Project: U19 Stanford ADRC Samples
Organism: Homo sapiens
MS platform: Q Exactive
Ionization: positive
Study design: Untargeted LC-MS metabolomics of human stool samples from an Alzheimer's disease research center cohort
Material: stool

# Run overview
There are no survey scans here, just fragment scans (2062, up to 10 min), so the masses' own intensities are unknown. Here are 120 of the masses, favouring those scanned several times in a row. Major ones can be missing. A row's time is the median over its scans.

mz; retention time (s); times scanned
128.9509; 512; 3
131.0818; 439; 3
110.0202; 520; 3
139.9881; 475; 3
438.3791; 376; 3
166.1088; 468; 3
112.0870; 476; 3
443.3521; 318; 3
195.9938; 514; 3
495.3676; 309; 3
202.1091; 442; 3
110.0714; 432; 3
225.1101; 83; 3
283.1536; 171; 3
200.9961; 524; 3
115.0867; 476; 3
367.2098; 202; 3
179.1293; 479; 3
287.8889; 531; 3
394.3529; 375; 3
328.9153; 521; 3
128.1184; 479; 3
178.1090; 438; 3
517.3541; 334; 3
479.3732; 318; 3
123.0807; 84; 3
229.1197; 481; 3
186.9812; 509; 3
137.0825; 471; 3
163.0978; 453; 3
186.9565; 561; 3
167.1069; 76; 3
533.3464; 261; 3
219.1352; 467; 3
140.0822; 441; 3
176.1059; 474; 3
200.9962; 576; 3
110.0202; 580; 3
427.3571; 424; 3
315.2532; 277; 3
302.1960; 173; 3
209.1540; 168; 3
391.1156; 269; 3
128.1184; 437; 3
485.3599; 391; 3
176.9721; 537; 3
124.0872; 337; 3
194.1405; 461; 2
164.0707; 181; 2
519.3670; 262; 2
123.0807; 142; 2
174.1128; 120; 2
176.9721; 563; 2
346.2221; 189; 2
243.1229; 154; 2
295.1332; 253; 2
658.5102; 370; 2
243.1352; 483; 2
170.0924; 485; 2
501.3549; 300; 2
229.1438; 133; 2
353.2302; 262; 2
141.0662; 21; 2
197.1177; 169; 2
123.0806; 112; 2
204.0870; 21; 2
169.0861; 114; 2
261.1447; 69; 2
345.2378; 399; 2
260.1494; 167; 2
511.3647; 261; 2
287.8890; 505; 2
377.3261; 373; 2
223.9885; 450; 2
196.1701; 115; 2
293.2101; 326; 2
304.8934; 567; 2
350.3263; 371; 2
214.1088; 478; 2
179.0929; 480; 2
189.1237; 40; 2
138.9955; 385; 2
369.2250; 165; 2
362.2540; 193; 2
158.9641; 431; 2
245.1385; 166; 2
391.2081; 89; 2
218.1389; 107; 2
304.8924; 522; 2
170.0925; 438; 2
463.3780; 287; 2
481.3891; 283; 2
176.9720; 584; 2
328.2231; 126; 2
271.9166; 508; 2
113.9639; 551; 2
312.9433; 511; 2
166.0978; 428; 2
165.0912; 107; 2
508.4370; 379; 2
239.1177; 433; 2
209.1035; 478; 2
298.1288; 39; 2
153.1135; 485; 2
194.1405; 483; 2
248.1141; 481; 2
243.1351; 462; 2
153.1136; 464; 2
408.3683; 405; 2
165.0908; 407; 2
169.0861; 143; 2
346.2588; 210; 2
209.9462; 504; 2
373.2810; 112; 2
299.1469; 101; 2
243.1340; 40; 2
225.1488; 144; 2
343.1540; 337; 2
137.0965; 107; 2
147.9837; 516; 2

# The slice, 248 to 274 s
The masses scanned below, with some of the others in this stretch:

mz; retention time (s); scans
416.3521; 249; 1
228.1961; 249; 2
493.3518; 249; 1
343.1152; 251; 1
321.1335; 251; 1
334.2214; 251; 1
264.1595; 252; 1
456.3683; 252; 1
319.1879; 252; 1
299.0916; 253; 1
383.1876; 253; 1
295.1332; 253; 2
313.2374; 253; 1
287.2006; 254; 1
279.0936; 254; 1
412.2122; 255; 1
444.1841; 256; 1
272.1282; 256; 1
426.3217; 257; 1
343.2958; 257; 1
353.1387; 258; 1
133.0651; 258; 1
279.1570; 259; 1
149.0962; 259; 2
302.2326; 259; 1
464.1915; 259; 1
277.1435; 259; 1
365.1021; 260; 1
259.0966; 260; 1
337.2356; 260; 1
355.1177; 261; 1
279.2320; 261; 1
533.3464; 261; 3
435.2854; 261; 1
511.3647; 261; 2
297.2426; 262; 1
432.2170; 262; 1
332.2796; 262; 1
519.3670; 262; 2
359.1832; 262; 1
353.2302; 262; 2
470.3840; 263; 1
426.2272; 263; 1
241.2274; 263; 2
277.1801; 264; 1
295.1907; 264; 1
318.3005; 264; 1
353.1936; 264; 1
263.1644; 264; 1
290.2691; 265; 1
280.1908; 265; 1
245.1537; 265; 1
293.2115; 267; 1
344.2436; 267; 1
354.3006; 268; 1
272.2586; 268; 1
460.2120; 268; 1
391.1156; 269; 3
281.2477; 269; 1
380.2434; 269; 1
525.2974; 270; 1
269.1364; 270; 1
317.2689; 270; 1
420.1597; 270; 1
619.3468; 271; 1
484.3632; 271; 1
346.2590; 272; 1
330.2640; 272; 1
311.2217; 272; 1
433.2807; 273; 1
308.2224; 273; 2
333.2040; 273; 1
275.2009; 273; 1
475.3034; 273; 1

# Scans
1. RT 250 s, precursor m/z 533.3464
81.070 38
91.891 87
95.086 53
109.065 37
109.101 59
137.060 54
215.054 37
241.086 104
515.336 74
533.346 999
Mass differences fit H2O to 515.336. Small ions: 137.060 C8H9O2+, 109.101 C8H13+, 109.065 C7H9O+, 95.086 C7H11+, 81.070 C6H9+. Formula: undetermined. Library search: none.

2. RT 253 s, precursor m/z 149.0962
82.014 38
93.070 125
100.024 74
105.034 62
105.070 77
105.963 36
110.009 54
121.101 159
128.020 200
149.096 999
The ion is C10H13O+.

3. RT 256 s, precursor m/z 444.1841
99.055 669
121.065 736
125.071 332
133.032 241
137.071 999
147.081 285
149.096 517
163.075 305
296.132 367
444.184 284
Small ions: 149.096 C10H13O+, 137.071 C7H9N2O+, 125.071 C6H9N2O+, 121.065 C8H9O+, 99.055 C4H7N2O+. Formula: undetermined. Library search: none.

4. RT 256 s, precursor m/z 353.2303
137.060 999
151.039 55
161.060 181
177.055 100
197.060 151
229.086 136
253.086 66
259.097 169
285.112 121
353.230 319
C18H34NaO5+; most likely C18H34O5 as [M+Na]+. No structure assigned. Another ion of the same compound would help confirm this. Estimated probability 0.93.
Annotated peaks: 137.060: C8H9O2+ | 353.230: C18H34NaO5+ (precursor)

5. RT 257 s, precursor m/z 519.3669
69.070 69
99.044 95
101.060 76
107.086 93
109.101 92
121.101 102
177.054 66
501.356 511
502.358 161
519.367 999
Small ions: 121.101 C9H13+, 109.101 C8H13+, 107.086 C8H11+, 101.060 C5H9O2+, 99.044 C5H7O2+, 69.070 C5H9+. Formula: undetermined. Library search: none.

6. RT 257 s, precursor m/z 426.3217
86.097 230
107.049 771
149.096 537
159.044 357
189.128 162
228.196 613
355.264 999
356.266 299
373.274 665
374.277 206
The ion is C24H44NO5+. Estimated probability 1.00. Class: Steroids and steroid derivatives.
Annotated peaks: 107.049: C7H7O+ | 149.096: C10H13O+ | 159.044: C10H7O2+ | 189.128: C13H17O+ | 228.196: C13H26NO2+ | 355.264: C24H35O2+ | 373.274: C24H37O3+

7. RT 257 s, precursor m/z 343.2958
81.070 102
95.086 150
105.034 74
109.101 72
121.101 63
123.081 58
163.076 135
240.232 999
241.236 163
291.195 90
The ion is C19H39N2O3+. This scan alone may not settle the call. Estimated probability 0.98.
Annotated peaks: 81.070: C6H9+ | 95.086: C7H11+ | 105.034: C7H5O+ | 109.101: C8H13+ | 121.101: C9H13+ | 123.081: C8H11O+ | 163.076: C10H11O2+ | 240.232: C15H30NO+

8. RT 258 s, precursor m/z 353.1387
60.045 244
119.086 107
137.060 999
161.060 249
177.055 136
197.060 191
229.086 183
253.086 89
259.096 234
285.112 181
[M+H]+ of C21H20O5; a weak lead is 1,7-bis(4-hydroxy-3-methoxyphenyl)-1,4,6-heptatrien-3-one, COc1cc(C=CC=CC(=O)C=Cc2ccc(O)c(OC)c2)ccc1O or something close to it. Estimated probability 0.51.
Annotated peaks: 119.086: C9H11+ | 137.060: C8H9O2+ | 161.060: C10H9O2+ | 177.055: C10H9O3+ | 197.060: C13H9O2+ | 229.086: C14H13O3+ | 253.086: C16H13O3+ | 259.096: C15H15O4+ | 285.112: C17H17O4+
Chance of each structure for C21H20O5 [M+H]+: 1,7-bis(4-hydroxy-3-methoxyphenyl)-1,4,6-heptatrien-3-one, COc1cc(C=CC=CC(=O)C=Cc2ccc(O)c(OC)c2)ccc1O: 37% | COc1cc(C=CC(O)=CC(=O)C=Cc2ccc(O)c(C)c2)ccc1O: 4% | 7,7-bis(4-hydroxy-3-methoxyphenyl)hepta-1,4,6-trien-3-one, C=CC(=O)C=CC=C(c1ccc(O)c(OC)c1)c1ccc(O)c(OC)c1: 4% | not listed: 55%

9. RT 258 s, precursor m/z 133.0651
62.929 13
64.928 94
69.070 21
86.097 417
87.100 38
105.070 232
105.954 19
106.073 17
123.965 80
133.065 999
Mass differences fit CO to 105.070. Small ions: 105.070 C8H9+, 86.097 C5H12N+, 69.070 C5H9+. Often a marker: 86.097 (leucine or isoleucine immonium); isomers are possible. Formula: undetermined. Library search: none.

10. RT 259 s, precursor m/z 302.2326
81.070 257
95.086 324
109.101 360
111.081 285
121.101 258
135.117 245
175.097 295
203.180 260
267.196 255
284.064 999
The ion is C16H32NO4+. This scan alone may not settle the call. Estimated probability 0.98.
Annotated peaks: 81.070: C6H9+ | 95.086: C7H11+ | 109.101: C8H13+ | 111.081: C7H11O+ | 121.101: C9H13+ | 135.117: C10H15+ | 175.097: C8H15O4+ | 203.180: C15H23+ | 267.196: C16H27O3+

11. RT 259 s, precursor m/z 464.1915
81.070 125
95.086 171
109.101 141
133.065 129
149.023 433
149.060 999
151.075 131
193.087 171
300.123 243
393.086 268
Tentative composition C23H30NO9+. This scan alone may not settle the call. Estimated probability 0.76.
Annotated peaks: 81.070: C6H9+ | 95.086: C7H11+ | 109.101: C8H13+ | 133.065: C9H9O+ | 149.023: C8H5O3+ | 149.060: C9H9O2+ | 151.075: C9H11O2+ | 193.087: C11H13O3+ | 300.123: C17H18NO4+

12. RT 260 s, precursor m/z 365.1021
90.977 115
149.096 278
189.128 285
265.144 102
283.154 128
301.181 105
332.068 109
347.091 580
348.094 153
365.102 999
Tentative composition C21H17O6+.

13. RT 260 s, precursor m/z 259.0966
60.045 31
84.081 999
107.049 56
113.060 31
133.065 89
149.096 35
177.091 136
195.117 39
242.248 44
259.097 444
Small ions: 107.049 C7H7O+, 84.081 C5H10N+. Often a marker: 84.081 (lysine or pipecolate immonium); isomers are possible. Formula: undetermined. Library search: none.

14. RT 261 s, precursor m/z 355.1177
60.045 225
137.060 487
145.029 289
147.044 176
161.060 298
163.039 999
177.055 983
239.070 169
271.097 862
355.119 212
C20H19O6+; most likely C20H18O6 as [M+H]+. No structure assigned. Estimated probability 0.97.
Annotated peaks: 137.060: C8H9O2+ | 145.029: C9H5O2+ | 147.044: C9H7O2+ | 161.060: C10H9O2+ | 163.039: C9H7O3+ | 177.055: C10H9O3+ | 239.070: C15H11O3+ | 271.097: C16H15O4+ | 355.119: C20H19O6+ (precursor)
Chance of each structure for C20H18O6 [M+H]+: COc1cc(C=CC(=O)CC(=O)C=Cc2ccc(O)c(O)c2)ccc1O: 45% | COc1cc(C=CC(=O)CC(=O)C=Cc2c(O)cccc2O)ccc1O: 5% | not listed: 50%

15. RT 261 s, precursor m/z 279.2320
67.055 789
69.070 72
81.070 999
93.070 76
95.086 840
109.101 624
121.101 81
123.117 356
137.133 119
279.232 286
The ion is C18H31O2+. Possibly formed in the source. Estimated probability 1.00.
Annotated peaks: 67.055: C5H7+ | 69.070: C5H9+ | 81.070: C6H9+ | 93.070: C7H9+ | 95.086: C7H11+ | 109.101: C8H13+ | 121.101: C9H13+ | 123.117: C9H15+ | 137.133: C10H17+ | 279.232: C18H31O2+ (precursor)

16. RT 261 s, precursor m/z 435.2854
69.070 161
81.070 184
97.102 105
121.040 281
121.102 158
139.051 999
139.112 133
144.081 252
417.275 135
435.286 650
The ion is best explained as C24H39N2O5+.
Annotated peaks: 69.070: C5H9+ | 81.070: C6H9+ | 97.102: C7H13+ | 121.040: C6H5N2O+ | 121.102: C9H13+ | 139.051: C6H7N2O2+ | 139.112: C9H15O+ | 144.081: C10H10N+ | 417.275: C24H37N2O4+ | 435.286: C24H39N2O5+ (precursor)

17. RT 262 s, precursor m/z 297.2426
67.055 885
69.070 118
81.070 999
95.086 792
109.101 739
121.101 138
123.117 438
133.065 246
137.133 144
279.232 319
Tentatively the lipid FA 18:1;O2 (C18H34O4, [M+H-H2O]+). Estimated probability 0.54.
Annotated peaks: 67.055: C5H7+ | 69.070: C5H9+ | 81.070: C6H9+ | 95.086: C7H11+ | 109.101: C8H13+ | 121.101: C9H13+ | 123.117: C9H15+ | 133.065: C9H9O+ | 137.133: C10H17+ | 279.232: C18H31O2+

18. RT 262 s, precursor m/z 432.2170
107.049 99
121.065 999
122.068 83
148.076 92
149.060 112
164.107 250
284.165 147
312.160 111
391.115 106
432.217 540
The ion is C27H30NO4+. Estimated probability 0.96.
Annotated peaks: 107.049: C7H7O+ | 121.065: C8H9O+ | 148.076: C9H10NO+ | 149.060: C9H9O2+ | 164.107: C10H14NO+ | 284.165: C18H22NO2+ | 312.160: C19H22NO3+ | 432.217: C27H30NO4+ (precursor)

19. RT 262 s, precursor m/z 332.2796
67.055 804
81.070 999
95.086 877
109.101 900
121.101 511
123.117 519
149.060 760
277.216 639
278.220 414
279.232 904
Elutes with scan 17, and the two masses fit one molecule, C18H34O4, as [M+H-H2O]+ there and [M+NH4]+ here. The ion is then C18H38NO4+.
Annotated peaks: 67.055: C5H7+ | 81.070: C6H9+ | 95.086: C7H11+ | 109.101: C8H13+ | 121.101: C9H13+ | 123.117: C9H15+ | 279.232: C18H31O2+

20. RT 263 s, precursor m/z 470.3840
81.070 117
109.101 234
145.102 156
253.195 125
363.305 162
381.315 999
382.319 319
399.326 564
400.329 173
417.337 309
C27H52NO5+; most likely C27H48O5 as [M+NH4]+. No structure assigned. Estimated probability 0.99. Class: Steroids and steroid derivatives.
Annotated peaks: 81.070: C6H9+ | 109.101: C8H13+ | 145.102: C11H13+ | 253.195: C19H25+ | 381.315: C27H41O+ | 399.326: C27H43O2+ | 417.337: C27H45O3+
Chance of each structure for C27H48O5 [M+NH4]+: 5beta-Bufol, CC(CCCC(C)(O)CO)C1CCC2C3C(O)CC4CC(O)CCC4(C)C3CC(O)C12C: 14% | 5b-Cholestane-3a,7a,12a,24,25-pentol, CC(CCC(O)C(C)(C)O)C1CCC2C3C(O)CC4CC(O)CCC4(C)C3CC(O)C12C: 8% | 5b-Cholestane-3a,7a,12a,23R,25-pentol, CC(CC(O)CC(C)(C)O)C1CCC2C3C(O)CC4CC(O)CCC4(C)C3CC(O)C12C: 5% | 5beta-cholestane-3alpha,7alpha,12alpha,24,26-pentol, CC(CO)C(O)CCC(C)C1CCC2C3C(O)CC4CC(O)CCC4(C)C3CC(O)C12C: 4% | not listed: 69%

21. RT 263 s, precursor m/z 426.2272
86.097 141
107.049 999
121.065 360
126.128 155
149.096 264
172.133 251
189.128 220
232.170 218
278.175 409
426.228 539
Formula candidates: C25H32NO5+ 0.87. Under C25H32NO5+: assigned ions: 278.175 C16H24NO3+, 232.170 C15H22NO+, 189.128 C13H17O+, 172.133 C9H18NO2+, 149.096 C10H13O+, 126.128 C8H16N+, 121.065 C8H9O+, 107.049 C7H7O+, 86.097 C5H12N+. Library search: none.

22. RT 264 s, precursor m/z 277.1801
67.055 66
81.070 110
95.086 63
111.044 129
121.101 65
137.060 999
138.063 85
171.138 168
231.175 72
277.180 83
The ion is C17H25O3+. Estimated probability 1.00.
Annotated peaks: 67.055: C5H7+ | 81.070: C6H9+ | 95.086: C7H11+ | 111.044: C6H7O2+ | 121.101: C9H13+ | 137.060: C8H9O2+ | 171.138: C10H19O2+ | 231.175: C16H23O+ | 277.180: C17H25O3+ (precursor)

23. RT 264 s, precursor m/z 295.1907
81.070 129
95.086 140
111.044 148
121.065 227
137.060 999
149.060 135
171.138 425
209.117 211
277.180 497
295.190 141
The ion is C17H27O4+. Estimated probability 0.99.
Annotated peaks: 81.070: C6H9+ | 95.086: C7H11+ | 111.044: C6H7O2+ | 121.065: C8H9O+ | 137.060: C8H9O2+ | 149.060: C9H9O2+ | 171.138: C10H19O2+ | 209.117: C12H17O3+ | 277.180: C17H25O3+ | 295.190: C17H27O4+ (precursor)

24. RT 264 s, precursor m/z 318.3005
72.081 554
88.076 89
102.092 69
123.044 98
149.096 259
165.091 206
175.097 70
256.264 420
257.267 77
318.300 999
The ion is C18H40NO3+. Estimated probability 1.00.
Annotated peaks: 256.264: C16H34NO+ | 318.300: C18H40NO3+ (precursor)

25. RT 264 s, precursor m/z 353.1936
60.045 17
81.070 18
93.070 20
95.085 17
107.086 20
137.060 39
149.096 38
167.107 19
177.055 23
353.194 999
C17H30NaO6+; most likely C17H30O6 as [M+Na]+. No structure assigned. Another ion of the same compound would help confirm this. Estimated probability 0.91.
Annotated peaks: 81.070: C6H9+ | 93.070: C7H9+ | 95.085: C7H11+ | 107.086: C8H11+ | 137.060: C8H9O2+ | 149.096: C10H13O+ | 167.107: C10H15O2+ | 177.055: C10H9O3+ | 353.194: C17H30NaO6+ (precursor)

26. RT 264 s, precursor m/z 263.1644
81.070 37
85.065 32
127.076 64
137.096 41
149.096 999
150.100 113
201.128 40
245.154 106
The ion is C16H23O3+. Estimated probability 1.00.
Annotated peaks: 127.076: C7H11O2+ | 137.096: C9H13O+ | 149.096: C10H13O+ | 201.128: C14H17O+ | 245.154: C16H21O2+

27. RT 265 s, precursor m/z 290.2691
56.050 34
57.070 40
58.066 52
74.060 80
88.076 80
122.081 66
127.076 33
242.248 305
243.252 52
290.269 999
The ion is C16H36NO3+. Estimated probability 0.99. Class: Organonitrogen compounds.
Annotated peaks: 56.050: C3H6N+ | 57.070: C4H9+ | 58.066: C3H8N+ | 74.060: C3H8NO+ | 88.076: C4H10NO+ | 122.081: C4H12NO3+ | 127.076: C7H11O2+ | 242.248: C15H32NO+ | 290.269: C16H36NO3+ (precursor)

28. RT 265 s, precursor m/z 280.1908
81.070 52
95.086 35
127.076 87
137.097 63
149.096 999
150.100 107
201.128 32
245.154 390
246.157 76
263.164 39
The ion is C16H26NO3+. Estimated probability 1.00.
Annotated peaks: 81.070: C6H9+ | 127.076: C7H11O2+ | 137.097: C9H13O+ | 149.096: C10H13O+ | 245.154: C16H21O2+

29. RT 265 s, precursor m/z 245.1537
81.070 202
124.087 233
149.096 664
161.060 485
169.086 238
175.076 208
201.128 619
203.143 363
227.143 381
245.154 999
The ion is C16H21O2+. Estimated probability 0.99.
Annotated peaks: 81.070: C6H9+ | 149.096: C10H13O+ | 161.060: C10H9O2+ | 175.076: C11H11O2+ | 201.128: C14H17O+ | 203.143: C14H19O+ | 227.143: C16H19O+ | 245.154: C16H21O2+ (precursor)

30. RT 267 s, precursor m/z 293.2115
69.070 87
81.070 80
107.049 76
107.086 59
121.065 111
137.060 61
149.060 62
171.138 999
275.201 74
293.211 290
The ion is C18H29O3+. Estimated probability 1.00.
Annotated peaks: 69.070: C5H9+ | 81.070: C6H9+ | 107.049: C7H7O+ | 107.086: C8H11+ | 121.065: C8H9O+ | 137.060: C8H9O2+ | 149.060: C9H9O2+ | 171.138: C10H19O2+ | 275.201: C18H27O2+ | 293.211: C18H29O3+ (precursor)

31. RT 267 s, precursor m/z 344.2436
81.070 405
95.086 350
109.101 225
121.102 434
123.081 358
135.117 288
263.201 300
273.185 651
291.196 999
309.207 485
C18H34NO5+; most likely C18H30O5 as [M+NH4]+. No structure assigned. Estimated probability 0.94.
Annotated peaks: 81.070: C6H9+ | 95.086: C7H11+ | 109.101: C8H13+ | 121.102: C9H13+ | 123.081: C8H11O+ | 135.117: C10H15+ | 263.201: C17H27O2+ | 273.185: C18H25O2+ | 291.196: C18H27O3+ | 309.207: C18H29O4+

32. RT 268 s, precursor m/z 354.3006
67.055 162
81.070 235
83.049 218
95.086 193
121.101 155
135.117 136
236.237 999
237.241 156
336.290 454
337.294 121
C21H40NO3+; most likely C21H39NO3 as [M+H]+. No structure assigned. Estimated probability 0.90.
Annotated peaks: 67.055: C5H7+ | 81.070: C6H9+ | 83.049: C5H7O+ | 95.086: C7H11+ | 121.101: C9H13+ | 135.117: C10H15+ | 236.237: C16H30N+ | 336.290: C21H38NO2+

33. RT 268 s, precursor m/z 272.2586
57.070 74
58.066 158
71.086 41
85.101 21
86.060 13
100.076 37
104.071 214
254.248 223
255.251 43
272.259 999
[M+H]+ of C16H33NO2; probably 2-(Dodecyldimethylammonio)acetate, CCCCCCCCCCCC[N+](C)(C)CC(=O)[O-] or a near isomer. Estimated probability 0.78. Class: Carboxylic acids and derivatives.
Annotated peaks: 57.070: C4H9+ | 58.066: C3H8N+ | 71.086: C5H11+ | 85.101: C6H13+ | 86.060: C4H8NO+ | 100.076: C5H10NO+ | 104.071: C4H10NO2+ | 254.248: C16H32NO+ | 272.259: C16H34NO2+ (precursor)

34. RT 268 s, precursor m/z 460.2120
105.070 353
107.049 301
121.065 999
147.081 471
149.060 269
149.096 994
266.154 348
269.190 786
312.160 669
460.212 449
Tentative composition C28H30NO5+. Estimated probability 0.70.
Annotated peaks: 105.070: C8H9+ | 107.049: C7H7O+ | 121.065: C8H9O+ | 147.081: C10H11O+ | 149.060: C9H9O2+ | 149.096: C10H13O+ | 266.154: C18H20NO+ | 269.190: C19H25O+ | 312.160: C19H22NO3+ | 460.212: C28H30NO5+ (precursor)

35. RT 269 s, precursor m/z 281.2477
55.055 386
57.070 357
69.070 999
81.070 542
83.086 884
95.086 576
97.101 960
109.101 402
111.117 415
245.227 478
The ion is C18H33O2+. Estimated probability 1.00. Class: Fatty Acyls.
Annotated peaks: 55.055: C4H7+ | 57.070: C4H9+ | 69.070: C5H9+ | 81.070: C6H9+ | 83.086: C6H11+ | 95.086: C7H11+ | 97.101: C7H13+ | 109.101: C8H13+ | 111.117: C8H15+ | 245.227: C18H29+

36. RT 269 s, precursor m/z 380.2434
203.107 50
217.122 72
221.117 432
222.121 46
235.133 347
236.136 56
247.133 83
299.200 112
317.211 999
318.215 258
Level 3: related to the [M+NH4]+ ion of methyl (4aR)-5,6-dihydroxy-1,1-dimethyl-7-propan-2-yl-2,3,4,9,10,10a-hexahydrophenanthrene-4a-carboxylate, COC(=O)C12CCCC(C)(C)C1CCc1cc(C(C)C)c(O)c(O)c12, with +O (+15.9949 Da). So [M+NH4]+ of C21H30O5. The formula is firmer than the structure.
Annotated peaks: 203.107: C13H15O2+ | 217.122: C14H17O2+ | 221.117: C13H17O3+ | 235.133: C14H19O3+ | 247.133: C15H19O3+ | 317.211: C20H29O3+

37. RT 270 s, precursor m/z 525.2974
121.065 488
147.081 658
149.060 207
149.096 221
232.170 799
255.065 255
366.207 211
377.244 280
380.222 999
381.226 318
Small ions: 149.096 C10H13O+, 121.065 C8H9O+. Formula candidates: C30H41N2O6+ 0.11. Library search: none.

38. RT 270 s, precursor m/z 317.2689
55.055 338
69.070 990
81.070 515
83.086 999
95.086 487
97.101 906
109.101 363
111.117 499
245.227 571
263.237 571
C18H37O4+; most likely C18H36O4 as [M+H]+. No structure assigned. Estimated probability 0.96. Class: Fatty Acyls.
Annotated peaks: 55.055: C4H7+ | 69.070: C5H9+ | 81.070: C6H9+ | 83.086: C6H11+ | 95.086: C7H11+ | 97.101: C7H13+ | 109.101: C8H13+ | 111.117: C8H15+ | 245.227: C18H29+ | 263.237: C18H31O+

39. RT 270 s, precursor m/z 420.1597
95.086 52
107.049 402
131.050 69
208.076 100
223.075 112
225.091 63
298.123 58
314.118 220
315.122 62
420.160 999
Formula candidates: C28H22NO3+ 0.76; C20H26N3O5S+ 0.10. Top candidate: [M+H]+ of C28H21NO3. Under C28H22NO3+: fragment formulas: 314.118 C21H16NO2+, 298.123 C21H16NO+, 225.091 C15H13O2+, 223.075 C15H11O2+, 208.076 C14H10NO+, 131.050 C9H7O+, 107.049 C7H7O+, 95.086 C7H11+. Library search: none.

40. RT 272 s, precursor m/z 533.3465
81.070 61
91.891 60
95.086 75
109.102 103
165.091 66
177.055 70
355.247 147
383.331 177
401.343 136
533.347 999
Tentative composition C29H50NaO7+. Another ion of the same compound would help confirm this. Estimated probability 0.56.
Annotated peaks: 81.070: C6H9+ | 95.086: C7H11+ | 109.102: C8H13+ | 165.091: C10H13O2+ | 177.055: C10H9O3+ | 355.247: C18H36NaO5+ | 383.331: C27H43O+ | 401.343: C27H45O2+ | 533.347: C29H50NaO7+ (precursor)

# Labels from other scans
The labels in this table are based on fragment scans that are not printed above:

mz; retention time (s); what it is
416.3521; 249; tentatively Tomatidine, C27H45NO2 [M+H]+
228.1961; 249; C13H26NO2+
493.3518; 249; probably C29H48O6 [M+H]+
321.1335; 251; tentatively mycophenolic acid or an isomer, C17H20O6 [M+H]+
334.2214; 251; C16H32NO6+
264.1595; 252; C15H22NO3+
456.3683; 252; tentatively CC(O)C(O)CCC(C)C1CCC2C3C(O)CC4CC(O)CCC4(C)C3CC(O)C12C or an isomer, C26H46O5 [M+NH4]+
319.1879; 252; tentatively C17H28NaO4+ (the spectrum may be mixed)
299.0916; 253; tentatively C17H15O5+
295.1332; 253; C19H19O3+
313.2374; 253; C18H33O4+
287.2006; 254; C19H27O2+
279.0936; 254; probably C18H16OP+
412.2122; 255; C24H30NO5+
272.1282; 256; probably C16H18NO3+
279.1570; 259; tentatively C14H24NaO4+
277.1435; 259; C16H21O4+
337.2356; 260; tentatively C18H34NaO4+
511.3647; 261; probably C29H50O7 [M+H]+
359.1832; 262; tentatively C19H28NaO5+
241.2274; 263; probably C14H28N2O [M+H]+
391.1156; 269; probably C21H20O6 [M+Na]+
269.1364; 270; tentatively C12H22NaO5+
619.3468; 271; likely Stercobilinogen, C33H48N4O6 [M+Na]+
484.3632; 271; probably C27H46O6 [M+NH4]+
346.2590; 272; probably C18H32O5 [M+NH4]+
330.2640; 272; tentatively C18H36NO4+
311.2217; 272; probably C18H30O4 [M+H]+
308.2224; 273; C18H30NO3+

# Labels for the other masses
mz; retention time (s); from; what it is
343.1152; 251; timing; probably [M+Na]+ of the molecule that gives 321.1335 (tentatively mycophenolic acid or an isomer)
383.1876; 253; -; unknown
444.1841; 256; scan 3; unknown
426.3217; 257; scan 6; C24H44NO5+
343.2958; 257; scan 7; probably C19H39N2O3+
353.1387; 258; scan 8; tentatively 1,7-bis(4-hydroxy-3-methoxyphenyl)-1,4,6-heptatrien-3-one or an isomer, C21H20O5 [M+H]+
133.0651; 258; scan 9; unknown
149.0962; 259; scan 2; probably C10H13O+
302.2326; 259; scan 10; probably C16H32NO4+
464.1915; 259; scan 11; tentatively C23H30NO9+
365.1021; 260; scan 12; tentatively C21H17O6+
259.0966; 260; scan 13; unknown
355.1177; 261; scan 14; probably C20H18O6 [M+H]+
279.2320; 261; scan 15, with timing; probably [M+H-2H2O]+ of the molecule that gives 297.2426 (tentatively FA 18:1;O2)
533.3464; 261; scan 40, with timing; probably [M+Na]+ of the molecule that gives 511.3647 (C29H50O7)
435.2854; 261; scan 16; C24H39N2O5+
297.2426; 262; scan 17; tentatively FA 18:1;O2, C18H34O4 [M+H-H2O]+
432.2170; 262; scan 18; C27H30NO4+
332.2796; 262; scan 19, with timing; probably [M+NH4]+ of the molecule that gives 297.2426 (tentatively FA 18:1;O2)
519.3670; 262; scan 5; unknown
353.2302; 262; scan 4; probably C18H34O5 [M+Na]+
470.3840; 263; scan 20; probably C27H48O5 [M+NH4]+
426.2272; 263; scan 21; unknown
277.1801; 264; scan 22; C17H25O3+
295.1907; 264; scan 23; C17H27O4+
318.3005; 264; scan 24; C18H40NO3+
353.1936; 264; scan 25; probably C17H30O6 [M+Na]+
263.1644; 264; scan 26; C16H23O3+
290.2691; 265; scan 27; C16H36NO3+
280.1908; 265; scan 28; C16H26NO3+
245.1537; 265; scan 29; C16H21O2+
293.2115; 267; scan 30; C18H29O3+
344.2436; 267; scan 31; probably C18H30O5 [M+NH4]+
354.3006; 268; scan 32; probably C21H39NO3 [M+H]+
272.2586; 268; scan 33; likely 2-(Dodecyldimethylammonio)acetate or an isomer, C16H33NO2 [M+H]+, usually a lab contaminant
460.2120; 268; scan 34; tentatively C28H30NO5+
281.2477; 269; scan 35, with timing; probably [M+H-2H2O]+ of the molecule that gives 317.2689 (C18H36O4)
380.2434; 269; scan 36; probably C21H30O5 [M+NH4]+
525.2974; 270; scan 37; unknown
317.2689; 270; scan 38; probably C18H36O4 [M+H]+
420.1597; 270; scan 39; unknown
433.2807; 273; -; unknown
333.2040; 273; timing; probably [M+Na]+ of the molecule that gives 311.2217 (C18H30O4)
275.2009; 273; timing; probably [M+H-2H2O]+ of the molecule that gives 311.2217 (C18H30O4)
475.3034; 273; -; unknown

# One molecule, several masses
- At 251 s, 2 masses probably come from one molecule, tentatively mycophenolic acid or an isomer (C17H20O6): 321.1335 [M+H]+ and 343.1152 [M+Na]+.
- At 261 s, 2 masses probably come from one molecule, C29H50O7: 511.3647 [M+H]+ and 533.3464 [M+Na]+.
- At 262 s, 3 masses probably come from one molecule, tentatively FA 18:1;O2 (C18H34O4): 297.2426 [M+H-H2O]+, 332.2796 [M+NH4]+ and 279.2320 [M+H-2H2O]+.
- At 270 s, 2 masses probably come from one molecule, C18H36O4: 317.2689 [M+H]+ and 281.2477 [M+H-2H2O]+.
- At 272 s, 3 masses probably come from one molecule, C18H30O4: 311.2217 [M+H]+, 333.2040 [M+Na]+ and 275.2009 [M+H-2H2O]+.